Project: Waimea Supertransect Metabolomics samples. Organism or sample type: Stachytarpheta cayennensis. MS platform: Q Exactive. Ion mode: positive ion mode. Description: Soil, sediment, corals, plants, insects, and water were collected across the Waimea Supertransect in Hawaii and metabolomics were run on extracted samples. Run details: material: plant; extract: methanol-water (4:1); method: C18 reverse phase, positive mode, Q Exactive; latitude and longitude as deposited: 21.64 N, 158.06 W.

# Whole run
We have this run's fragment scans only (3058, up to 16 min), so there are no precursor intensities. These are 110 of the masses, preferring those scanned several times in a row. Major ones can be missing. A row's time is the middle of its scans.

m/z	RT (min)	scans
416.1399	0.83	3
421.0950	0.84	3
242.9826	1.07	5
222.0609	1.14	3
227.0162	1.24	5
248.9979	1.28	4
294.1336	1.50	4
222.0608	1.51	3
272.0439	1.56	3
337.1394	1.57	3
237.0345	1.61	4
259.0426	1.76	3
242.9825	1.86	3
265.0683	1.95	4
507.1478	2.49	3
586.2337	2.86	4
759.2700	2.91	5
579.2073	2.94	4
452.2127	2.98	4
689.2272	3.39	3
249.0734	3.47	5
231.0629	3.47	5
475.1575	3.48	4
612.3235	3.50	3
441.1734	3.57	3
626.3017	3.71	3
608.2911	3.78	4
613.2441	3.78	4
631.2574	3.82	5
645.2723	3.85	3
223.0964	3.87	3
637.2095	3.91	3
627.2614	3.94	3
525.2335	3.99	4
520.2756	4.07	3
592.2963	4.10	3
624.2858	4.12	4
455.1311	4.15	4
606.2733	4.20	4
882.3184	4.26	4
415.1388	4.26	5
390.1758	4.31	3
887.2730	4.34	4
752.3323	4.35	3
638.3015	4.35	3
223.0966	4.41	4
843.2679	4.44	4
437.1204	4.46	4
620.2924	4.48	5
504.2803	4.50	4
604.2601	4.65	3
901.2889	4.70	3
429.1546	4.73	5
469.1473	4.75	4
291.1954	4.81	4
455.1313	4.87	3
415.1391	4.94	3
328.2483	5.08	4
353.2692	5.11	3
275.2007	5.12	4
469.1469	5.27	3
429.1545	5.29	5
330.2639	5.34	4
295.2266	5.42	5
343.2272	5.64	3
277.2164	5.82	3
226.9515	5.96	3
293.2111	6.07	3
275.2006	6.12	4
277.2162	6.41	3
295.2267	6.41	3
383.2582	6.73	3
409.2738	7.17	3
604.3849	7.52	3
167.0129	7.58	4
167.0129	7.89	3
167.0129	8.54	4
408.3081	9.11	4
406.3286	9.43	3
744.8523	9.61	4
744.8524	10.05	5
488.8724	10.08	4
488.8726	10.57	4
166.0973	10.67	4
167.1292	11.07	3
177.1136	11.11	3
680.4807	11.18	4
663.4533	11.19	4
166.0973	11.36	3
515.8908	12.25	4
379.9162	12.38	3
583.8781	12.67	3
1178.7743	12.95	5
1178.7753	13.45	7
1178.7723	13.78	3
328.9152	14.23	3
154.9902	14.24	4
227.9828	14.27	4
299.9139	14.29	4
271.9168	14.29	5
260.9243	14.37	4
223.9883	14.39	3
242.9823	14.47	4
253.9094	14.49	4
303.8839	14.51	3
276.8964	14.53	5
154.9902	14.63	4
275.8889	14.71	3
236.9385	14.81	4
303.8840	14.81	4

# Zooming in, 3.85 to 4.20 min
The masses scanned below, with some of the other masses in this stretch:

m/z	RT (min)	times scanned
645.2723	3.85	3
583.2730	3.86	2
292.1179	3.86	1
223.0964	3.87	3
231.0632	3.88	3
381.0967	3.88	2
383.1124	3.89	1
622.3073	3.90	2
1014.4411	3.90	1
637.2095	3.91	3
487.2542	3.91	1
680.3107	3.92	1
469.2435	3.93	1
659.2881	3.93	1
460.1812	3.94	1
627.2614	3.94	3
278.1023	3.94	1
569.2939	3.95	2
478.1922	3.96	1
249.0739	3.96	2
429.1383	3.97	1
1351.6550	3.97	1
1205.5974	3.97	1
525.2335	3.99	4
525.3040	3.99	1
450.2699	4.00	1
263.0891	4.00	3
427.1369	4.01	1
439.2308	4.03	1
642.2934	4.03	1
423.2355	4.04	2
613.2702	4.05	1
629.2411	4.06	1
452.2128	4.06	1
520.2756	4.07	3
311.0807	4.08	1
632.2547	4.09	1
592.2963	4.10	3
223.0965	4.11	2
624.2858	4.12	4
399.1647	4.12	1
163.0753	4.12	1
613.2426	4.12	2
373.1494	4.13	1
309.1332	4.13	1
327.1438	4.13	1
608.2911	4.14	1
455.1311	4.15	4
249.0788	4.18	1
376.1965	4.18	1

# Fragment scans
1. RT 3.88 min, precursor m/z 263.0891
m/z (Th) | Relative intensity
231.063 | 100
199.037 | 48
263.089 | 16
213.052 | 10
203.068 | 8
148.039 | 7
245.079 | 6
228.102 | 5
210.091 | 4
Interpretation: C12H16NaO5+; most likely C12H16O5 as [M+Na]+. No structure assigned. A better scan would help confirm this. Estimated probability 0.92.
Peak formulas, by exact mass:
- 203.068 C10H12NaO3+ loss of C2H4O2
- 231.063 C11H12NaO4+ loss of CH4O
- 245.079 C12H14NaO4+ loss of H2O
- 263.089 C12H16NaO5+ precursor

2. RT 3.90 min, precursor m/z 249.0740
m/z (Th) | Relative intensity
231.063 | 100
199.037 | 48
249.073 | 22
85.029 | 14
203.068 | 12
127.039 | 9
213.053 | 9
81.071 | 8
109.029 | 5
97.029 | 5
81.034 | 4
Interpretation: Tentatively Genipin, COC(=O)C1=COC(O)C2C(CO)=CCC12 (C11H14O5, [M+Na]+). Estimated probability 0.56.
Peak formulas, by exact mass:
- 81.034 C5H5O+
- 81.071 C6H9+
- 85.029 C4H5O2+
- 97.029 C5H5O2+
- 109.029 C6H5O2+
- 127.039 C6H7O3+
- 203.068 C10H12NaO3+ loss of CH2O2
- 231.063 C11H12NaO4+ loss of H2O
- 249.073 C11H14NaO5+ precursor
Chance of each structure for C11H14O5 [M+Na]+:
- Genipin, COC(=O)C1=COC(O)C2C(CO)=CCC12 (0.56)
- COC(=O)C1=C2CCC(C)=C2C(O)OC1O (0.07)
- something else (0.37)

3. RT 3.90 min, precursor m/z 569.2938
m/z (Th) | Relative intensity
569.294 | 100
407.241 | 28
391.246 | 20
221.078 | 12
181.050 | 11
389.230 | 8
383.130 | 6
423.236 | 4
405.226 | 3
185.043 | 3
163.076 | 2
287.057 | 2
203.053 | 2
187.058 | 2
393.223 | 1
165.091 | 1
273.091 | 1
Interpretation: C27H46NaO11+; most likely C27H46O11 as [M+Na]+. No structure assigned. Estimated probability 0.85.
Peak formulas, by exact mass:
- 163.076 C10H11O2+
- 165.091 C10H13O2+
- 181.050 C9H9O4+
- 185.043 C6H10NaO5+
- 187.058 C6H12NaO5+
- 203.053 C6H12NaO6+
- 221.078 C10H14NaO4+
- 273.091 C19H13O2+
- 287.057 C15H11O6+
- 389.230 C21H34NaO5+
- 391.246 C21H36NaO5+
- 405.226 C21H34NaO6+
- 407.241 C21H36NaO6+
- 423.236 C21H36NaO7+
- 569.294 C27H46NaO11+ precursor

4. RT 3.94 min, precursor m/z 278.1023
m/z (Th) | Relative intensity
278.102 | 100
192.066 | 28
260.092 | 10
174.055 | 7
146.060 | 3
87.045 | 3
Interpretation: Composition C14H16NO5+; not identified further. Estimated probability 0.99.
Peak formulas, by exact mass:
- 87.045 C4H7O2+
- 146.060 C9H8NO+
- 174.055 C10H8NO2+
- 192.066 C10H10NO3+ loss of C4H6O2
- 260.092 C14H14NO4+ loss of H2O
- 278.102 C14H16NO5+ precursor

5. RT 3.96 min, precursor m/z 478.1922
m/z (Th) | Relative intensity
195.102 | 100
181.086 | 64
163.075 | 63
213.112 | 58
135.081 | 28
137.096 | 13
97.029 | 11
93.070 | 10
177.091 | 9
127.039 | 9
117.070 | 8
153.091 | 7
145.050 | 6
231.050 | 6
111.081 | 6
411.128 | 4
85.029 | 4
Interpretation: C20H32NO12+; most likely C20H28O12 as [M+NH4]+. No structure assigned. Estimated probability 0.99.
Peak formulas, by exact mass:
- 85.029 C4H5O2+
- 93.070 C7H9+
- 97.029 C5H5O2+
- 111.081 C7H11O+
- 117.070 C9H9+
- 127.039 C6H7O3+
- 135.081 C9H11O+
- 137.096 C9H13O+
- 145.050 C6H9O4+
- 153.091 C9H13O2+
- 163.075 C10H11O2+
- 177.091 C11H13O2+
- 181.086 C10H13O3+
- 195.102 C11H15O3+
- 213.112 C11H17O4+
- 231.050 C9H11O7+
Chance of each structure for C20H28O12 [M+NH4]+:
- COC(=O)C1=COC(OC2OC(COC(=O)CC(=O)O)C(O)C(O)C2O)C2C(C)CCC12 (in silico) (0.22)
- something else (0.78)

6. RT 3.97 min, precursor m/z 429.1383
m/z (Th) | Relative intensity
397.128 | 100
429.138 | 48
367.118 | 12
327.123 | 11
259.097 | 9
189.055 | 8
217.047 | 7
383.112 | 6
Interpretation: Tentative composition C17H26NaO11+. A better scan would help confirm this. Some main peaks are unassigned, so the spectrum may be mixed.

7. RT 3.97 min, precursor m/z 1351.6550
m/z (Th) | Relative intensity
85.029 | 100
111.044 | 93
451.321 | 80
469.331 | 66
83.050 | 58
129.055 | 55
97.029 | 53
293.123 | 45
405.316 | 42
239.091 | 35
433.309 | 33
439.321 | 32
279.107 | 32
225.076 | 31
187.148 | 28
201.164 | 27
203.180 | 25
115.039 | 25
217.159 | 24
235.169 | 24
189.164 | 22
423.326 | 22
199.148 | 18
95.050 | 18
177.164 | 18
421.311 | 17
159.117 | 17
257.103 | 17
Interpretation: Composition C64H103O30+; not identified further. Estimated probability 0.92.
Peak formulas, by exact mass:
- 83.050 C5H7O+
- 85.029 C4H5O2+
- 95.050 C6H7O+
- 97.029 C5H5O2+
- 111.044 C6H7O2+
- 115.039 C5H7O3+
- 129.055 C6H9O3+
- 159.117 C12H15+
- 177.164 C13H21+
- 187.148 C14H19+
- 189.164 C14H21+
- 199.148 C15H19+
- 201.164 C15H21+
- 203.180 C15H23+
- 217.159 C15H21O+
- 225.076 C11H13O5+
- 235.169 C15H23O2+
- 239.091 C12H15O5+
- 257.103 C12H17O6+
- 293.123 C12H21O8+
- 405.316 C29H41O+
- 421.311 C29H41O2+
- 423.326 C29H43O2+
- 439.321 C29H43O3+
- 451.321 C30H43O3+
- 469.331 C30H45O4+

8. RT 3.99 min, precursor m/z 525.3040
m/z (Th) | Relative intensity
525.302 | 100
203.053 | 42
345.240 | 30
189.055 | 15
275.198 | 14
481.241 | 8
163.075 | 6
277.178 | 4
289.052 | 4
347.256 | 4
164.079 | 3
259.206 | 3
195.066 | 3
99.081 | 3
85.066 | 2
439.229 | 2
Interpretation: C26H46NaO9+; most likely C26H46O9 as [M+Na]+. No structure assigned. Estimated probability 0.94.
Peak formulas, by exact mass:
- 85.066 C5H9O+
- 99.081 C6H11O+
- 163.075 C10H11O2+
- 189.055 C11H9O3+
- 195.066 C10H11O4+
- 203.053 C6H12NaO6+
- 259.206 C18H27O+
- 275.198 C16H28NaO2+
- 277.178 C15H26NaO3+
- 345.240 C20H34NaO3+
- 347.256 C20H36NaO3+
- 481.241 C23H38NaO9+ loss of C3H8
- 525.302 C26H46NaO9+ precursor

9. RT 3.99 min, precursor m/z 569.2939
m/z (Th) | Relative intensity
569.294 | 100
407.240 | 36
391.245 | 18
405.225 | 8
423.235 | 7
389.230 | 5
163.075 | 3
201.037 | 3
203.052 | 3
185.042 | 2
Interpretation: C27H46NaO11+; most likely C27H46O11 as [M+Na]+. No structure assigned. Estimated probability 0.90.
Peak formulas, by exact mass:
- 163.075 C10H11O2+
- 185.042 C6H10NaO5+
- 201.037 C6H10NaO6+
- 203.052 C6H12NaO6+
- 389.230 C21H34NaO5+
- 391.245 C21H36NaO5+
- 405.225 C21H34NaO6+
- 407.240 C21H36NaO6+
- 423.235 C21H36NaO7+
- 569.294 C27H46NaO11+ precursor

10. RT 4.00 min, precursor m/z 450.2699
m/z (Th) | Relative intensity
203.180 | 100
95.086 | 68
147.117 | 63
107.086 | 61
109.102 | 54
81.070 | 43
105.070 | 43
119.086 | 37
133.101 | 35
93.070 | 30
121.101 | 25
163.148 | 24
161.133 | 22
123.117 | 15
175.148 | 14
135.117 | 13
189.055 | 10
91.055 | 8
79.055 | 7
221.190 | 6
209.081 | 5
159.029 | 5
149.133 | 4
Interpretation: C21H40NO9+; most likely C21H36O9 as [M+NH4]+. No structure assigned. Estimated probability 0.98.
Peak formulas, by exact mass:
- 79.055 C6H7+
- 81.070 C6H9+
- 91.055 C7H7+
- 93.070 C7H9+
- 95.086 C7H11+
- 105.070 C8H9+
- 107.086 C8H11+
- 109.102 C8H13+
- 119.086 C9H11+
- 121.101 C9H13+
- 123.117 C9H15+
- 133.101 C10H13+
- 135.117 C10H15+
- 147.117 C11H15+
- 149.133 C11H17+
- 159.029 C6H7O5+
- 161.133 C12H17+
- 163.148 C12H19+
- 175.148 C13H19+
- 189.055 C11H9O3+
- 203.180 C15H23+
- 209.081 C11H13O4+
- 221.190 C15H25O+

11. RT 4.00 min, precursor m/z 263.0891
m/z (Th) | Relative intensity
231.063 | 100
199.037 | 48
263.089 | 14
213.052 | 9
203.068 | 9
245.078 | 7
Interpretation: Tentative composition C12H16NaO5+. May be an in-source fragment. Estimated probability 0.88.
Peak formulas, by exact mass:
- 203.068 C10H12NaO3+ loss of C2H4O2
- 231.063 C11H12NaO4+ loss of CH4O
- 245.078 C12H14NaO4+ loss of H2O
- 263.089 C12H16NaO5+ precursor

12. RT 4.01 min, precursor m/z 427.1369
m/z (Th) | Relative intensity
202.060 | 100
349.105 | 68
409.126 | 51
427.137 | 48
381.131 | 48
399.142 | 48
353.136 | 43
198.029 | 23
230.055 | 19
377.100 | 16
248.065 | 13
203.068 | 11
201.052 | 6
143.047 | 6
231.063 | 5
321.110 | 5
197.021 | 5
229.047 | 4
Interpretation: Probably not a sample metabolite as such: calcium adduct ion, CaC15H28N2O8Na+. Estimated probability 0.54.

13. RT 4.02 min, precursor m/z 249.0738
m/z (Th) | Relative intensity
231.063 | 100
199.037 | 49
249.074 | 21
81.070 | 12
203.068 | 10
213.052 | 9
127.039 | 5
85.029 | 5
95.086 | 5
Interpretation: Tentatively Genipin, COC(=O)C1=COC(O)C2C(CO)=CCC12 (C11H14O5, [M+Na]+). Estimated probability 0.56. Likely class: Prenol lipids.
Peak formulas, by exact mass:
- 81.070 C6H9+
- 85.029 C4H5O2+
- 95.086 C7H11+
- 127.039 C6H7O3+
- 203.068 C10H12NaO3+ loss of CH2O2
- 231.063 C11H12NaO4+ loss of H2O
- 249.074 C11H14NaO5+ precursor
Chance of each structure for C11H14O5 [M+Na]+:
- Genipin, COC(=O)C1=COC(O)C2C(CO)=CCC12 (0.56)
- COC(=O)C1=C2CCC(C)=C2C(O)OC1O (0.07)
- something else (0.37)

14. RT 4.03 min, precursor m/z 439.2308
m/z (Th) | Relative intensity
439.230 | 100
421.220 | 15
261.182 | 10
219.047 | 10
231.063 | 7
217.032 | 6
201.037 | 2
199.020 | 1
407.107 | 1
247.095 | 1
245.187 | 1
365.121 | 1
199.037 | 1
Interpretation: C21H36NaO8+; most likely C21H36O8 as [M+Na]+. No structure assigned. Estimated probability 0.97.
Peak formulas, by exact mass:
- 201.037 C6H10NaO6+
- 217.032 C6H10NaO7+
- 219.047 C6H12NaO7+
- 247.095 C12H16NaO4+
- 261.182 C15H26NaO2+
- 421.220 C21H34NaO7+ loss of H2O
- 439.230 C21H36NaO8+ precursor

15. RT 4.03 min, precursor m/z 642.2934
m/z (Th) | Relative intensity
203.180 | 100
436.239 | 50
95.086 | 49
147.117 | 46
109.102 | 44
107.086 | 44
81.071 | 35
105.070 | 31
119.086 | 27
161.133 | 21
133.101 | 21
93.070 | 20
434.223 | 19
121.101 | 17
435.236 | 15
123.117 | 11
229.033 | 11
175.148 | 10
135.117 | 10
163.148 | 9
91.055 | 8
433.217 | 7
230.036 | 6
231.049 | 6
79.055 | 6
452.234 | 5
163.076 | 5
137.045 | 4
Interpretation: C27H48NO16+; most likely C27H44O16 as [M+NH4]+. No structure assigned. Estimated probability 0.73.
Peak formulas, by exact mass:
- 79.055 C6H7+
- 81.071 C6H9+
- 91.055 C7H7+
- 93.070 C7H9+
- 95.086 C7H11+
- 105.070 C8H9+
- 107.086 C8H11+
- 109.102 C8H13+
- 119.086 C9H11+
- 121.101 C9H13+
- 123.117 C9H15+
- 133.101 C10H13+
- 135.117 C10H15+
- 137.045 C4H9O5+
- 147.117 C11H15+
- 161.133 C12H17+
- 163.076 C10H11O2+
- 163.148 C12H19+
- 175.148 C13H19+
- 203.180 C15H23+

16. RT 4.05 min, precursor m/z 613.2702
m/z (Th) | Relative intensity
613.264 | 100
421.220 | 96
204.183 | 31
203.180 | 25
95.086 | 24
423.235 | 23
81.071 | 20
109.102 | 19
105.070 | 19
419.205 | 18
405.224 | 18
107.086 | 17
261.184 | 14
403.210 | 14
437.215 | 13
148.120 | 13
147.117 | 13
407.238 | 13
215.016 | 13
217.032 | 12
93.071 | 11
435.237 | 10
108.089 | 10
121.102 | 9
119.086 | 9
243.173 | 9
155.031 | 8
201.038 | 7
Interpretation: Low-mass fragments fit 147.117 C11H15+, 121.102 C9H13+, 119.086 C9H11+, 109.102 C8H13+, 107.086 C8H11+, 105.070 C8H9+, 95.086 C7H11+, 93.071 C7H9+, 81.071 C6H9+. No formula scored well. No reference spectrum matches.

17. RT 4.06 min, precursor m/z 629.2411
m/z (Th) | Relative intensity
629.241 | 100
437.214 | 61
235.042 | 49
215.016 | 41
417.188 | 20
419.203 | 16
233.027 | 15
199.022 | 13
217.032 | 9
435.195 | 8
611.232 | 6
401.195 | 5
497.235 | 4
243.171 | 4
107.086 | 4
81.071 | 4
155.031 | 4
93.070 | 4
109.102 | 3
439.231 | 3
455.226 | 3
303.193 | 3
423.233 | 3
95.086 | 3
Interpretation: C27H42NaO15+; most likely C27H42O15 as [M+Na]+. No structure assigned. Another ion of the same compound would help confirm this. Estimated probability 0.72.
Peak formulas, by exact mass:
- 81.071 C6H9+
- 93.070 C7H9+
- 95.086 C7H11+
- 107.086 C8H11+
- 109.102 C8H13+
- 155.031 C5H8NaO4+
- 199.022 C6H8NaO6+
- 215.016 C6H8NaO7+
- 217.032 C6H10NaO7+
- 233.027 C6H10NaO8+
- 235.042 C6H12NaO8+
- 401.195 C21H30NaO6+
- 417.188 C21H30NaO7+
- 437.214 C21H34NaO8+
- 439.231 C21H36NaO8+
- 455.226 C21H36NaO9+
- 611.232 C27H40NaO14+ loss of H2O
- 629.241 C27H42NaO15+ precursor

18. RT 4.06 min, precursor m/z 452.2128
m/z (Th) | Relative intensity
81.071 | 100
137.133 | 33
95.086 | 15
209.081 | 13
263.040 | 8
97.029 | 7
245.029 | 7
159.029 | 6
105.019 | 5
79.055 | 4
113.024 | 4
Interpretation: Tentative composition C19H34NO11+. Estimated probability 0.55.
Peak formulas, by exact mass:
- 79.055 C6H7+
- 81.071 C6H9+
- 95.086 C7H11+
- 97.029 C5H5O2+
- 105.019 C3H5O4+
- 113.024 C5H5O3+
- 137.133 C10H17+
- 159.029 C6H7O5+
- 209.081 C11H13O4+
- 263.040 C9H11O9+

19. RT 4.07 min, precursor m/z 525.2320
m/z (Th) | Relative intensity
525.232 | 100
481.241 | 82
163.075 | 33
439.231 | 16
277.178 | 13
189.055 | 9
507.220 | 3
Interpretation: C24H38NaO11+; most likely C24H38O11 as [M+Na]+. No structure assigned. Estimated probability 0.86.
Peak formulas, by exact mass:
- 163.075 C10H11O2+
- 189.055 C11H9O3+
- 277.178 C15H26NaO3+
- 439.231 C21H36NaO8+ loss of C3H2O3
- 481.241 C23H38NaO9+ loss of CO2
- 507.220 C24H36NaO10+ loss of H2O
- 525.232 C24H38NaO11+ precursor

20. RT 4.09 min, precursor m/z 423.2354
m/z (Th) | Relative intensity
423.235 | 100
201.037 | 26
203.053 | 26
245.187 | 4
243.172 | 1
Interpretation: C21H36NaO7+; most likely C21H36O7 as [M+Na]+. No structure assigned. Estimated probability 0.99.
Peak formulas, by exact mass:
- 201.037 C6H10NaO6+
- 203.053 C6H12NaO6+
- 243.172 C15H24NaO+
- 245.187 C15H26NaO+
- 423.235 C21H36NaO7+ precursor

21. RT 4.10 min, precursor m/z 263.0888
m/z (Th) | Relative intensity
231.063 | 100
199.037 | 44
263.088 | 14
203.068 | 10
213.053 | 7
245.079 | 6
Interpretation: Precursor loses CH4O to 231.063. Formula candidates: C12H16NaO5+ 0.22; C9H20KO6+ 0.10. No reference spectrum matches.

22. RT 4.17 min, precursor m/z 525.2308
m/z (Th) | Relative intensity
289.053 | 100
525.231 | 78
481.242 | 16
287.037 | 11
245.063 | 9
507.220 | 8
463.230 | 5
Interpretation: C24H38NaO11+; most likely C24H38O11 as [M+Na]+. No structure assigned. Estimated probability 0.94.
Peak formulas, by exact mass:
- 245.063 C8H14NaO7+
- 287.037 C9H12NaO9+
- 289.053 C9H14NaO9+
- 463.230 C23H36NaO8+ loss of CH2O3
- 481.242 C23H38NaO9+ loss of CO2
- 507.220 C24H36NaO10+ loss of H2O
- 525.231 C24H38NaO11+ precursor

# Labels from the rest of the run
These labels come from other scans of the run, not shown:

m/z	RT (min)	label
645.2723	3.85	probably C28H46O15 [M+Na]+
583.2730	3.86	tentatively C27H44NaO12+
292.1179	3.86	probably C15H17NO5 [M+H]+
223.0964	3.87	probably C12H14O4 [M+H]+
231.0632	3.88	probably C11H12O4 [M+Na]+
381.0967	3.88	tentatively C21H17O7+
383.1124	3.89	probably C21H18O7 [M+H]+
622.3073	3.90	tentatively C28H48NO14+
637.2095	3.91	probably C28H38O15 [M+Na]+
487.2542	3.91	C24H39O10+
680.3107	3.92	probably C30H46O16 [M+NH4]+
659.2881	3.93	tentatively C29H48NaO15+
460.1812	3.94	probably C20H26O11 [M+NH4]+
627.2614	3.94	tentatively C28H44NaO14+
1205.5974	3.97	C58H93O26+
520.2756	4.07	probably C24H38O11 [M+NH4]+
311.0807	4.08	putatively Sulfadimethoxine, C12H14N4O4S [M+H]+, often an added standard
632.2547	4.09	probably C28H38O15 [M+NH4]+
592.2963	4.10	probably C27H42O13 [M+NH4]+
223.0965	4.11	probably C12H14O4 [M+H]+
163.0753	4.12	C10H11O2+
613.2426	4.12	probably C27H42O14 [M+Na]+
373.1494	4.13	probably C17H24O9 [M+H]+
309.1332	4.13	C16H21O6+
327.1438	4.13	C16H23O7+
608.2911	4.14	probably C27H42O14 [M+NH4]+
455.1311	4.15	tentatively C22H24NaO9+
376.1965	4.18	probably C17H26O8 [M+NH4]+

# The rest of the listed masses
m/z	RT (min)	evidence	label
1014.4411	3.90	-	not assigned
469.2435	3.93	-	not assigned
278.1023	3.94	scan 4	C14H16NO5+
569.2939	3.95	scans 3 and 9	probably C27H46O11 [M+Na]+
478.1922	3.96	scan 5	probably C20H28O12 [M+NH4]+
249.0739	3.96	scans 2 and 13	tentatively Genipin, C11H14O5 [M+Na]+
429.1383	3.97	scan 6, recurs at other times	tentatively C17H26NaO11+ (the spectrum may be mixed) (perhaps background, or a peak's tail)
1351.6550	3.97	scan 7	C64H103O30+
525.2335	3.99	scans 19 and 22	probably C24H38O11 [M+Na]+
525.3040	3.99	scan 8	probably C26H46O9 [M+Na]+
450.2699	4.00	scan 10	probably C21H36O9 [M+NH4]+
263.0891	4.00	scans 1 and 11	probably C12H16O5 [M+Na]+
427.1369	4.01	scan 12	probably a calcium adduct ion
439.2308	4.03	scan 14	probably C21H36O8 [M+Na]+
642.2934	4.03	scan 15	probably C27H44O16 [M+NH4]+
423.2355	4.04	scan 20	probably C21H36O7 [M+Na]+
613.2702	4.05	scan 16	not assigned
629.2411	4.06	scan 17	probably C27H42O15 [M+Na]+
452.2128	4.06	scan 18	tentatively C19H34NO11+
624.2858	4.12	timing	probably [M+NH4]+ of the molecule that gives 629.2411 (C27H42O15)
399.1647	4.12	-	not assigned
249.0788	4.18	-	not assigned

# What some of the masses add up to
- At 4.06 min, 2 masses probably come from one molecule, C27H42O15: 629.2411 [M+Na]+ and 624.2858 [M+NH4]+.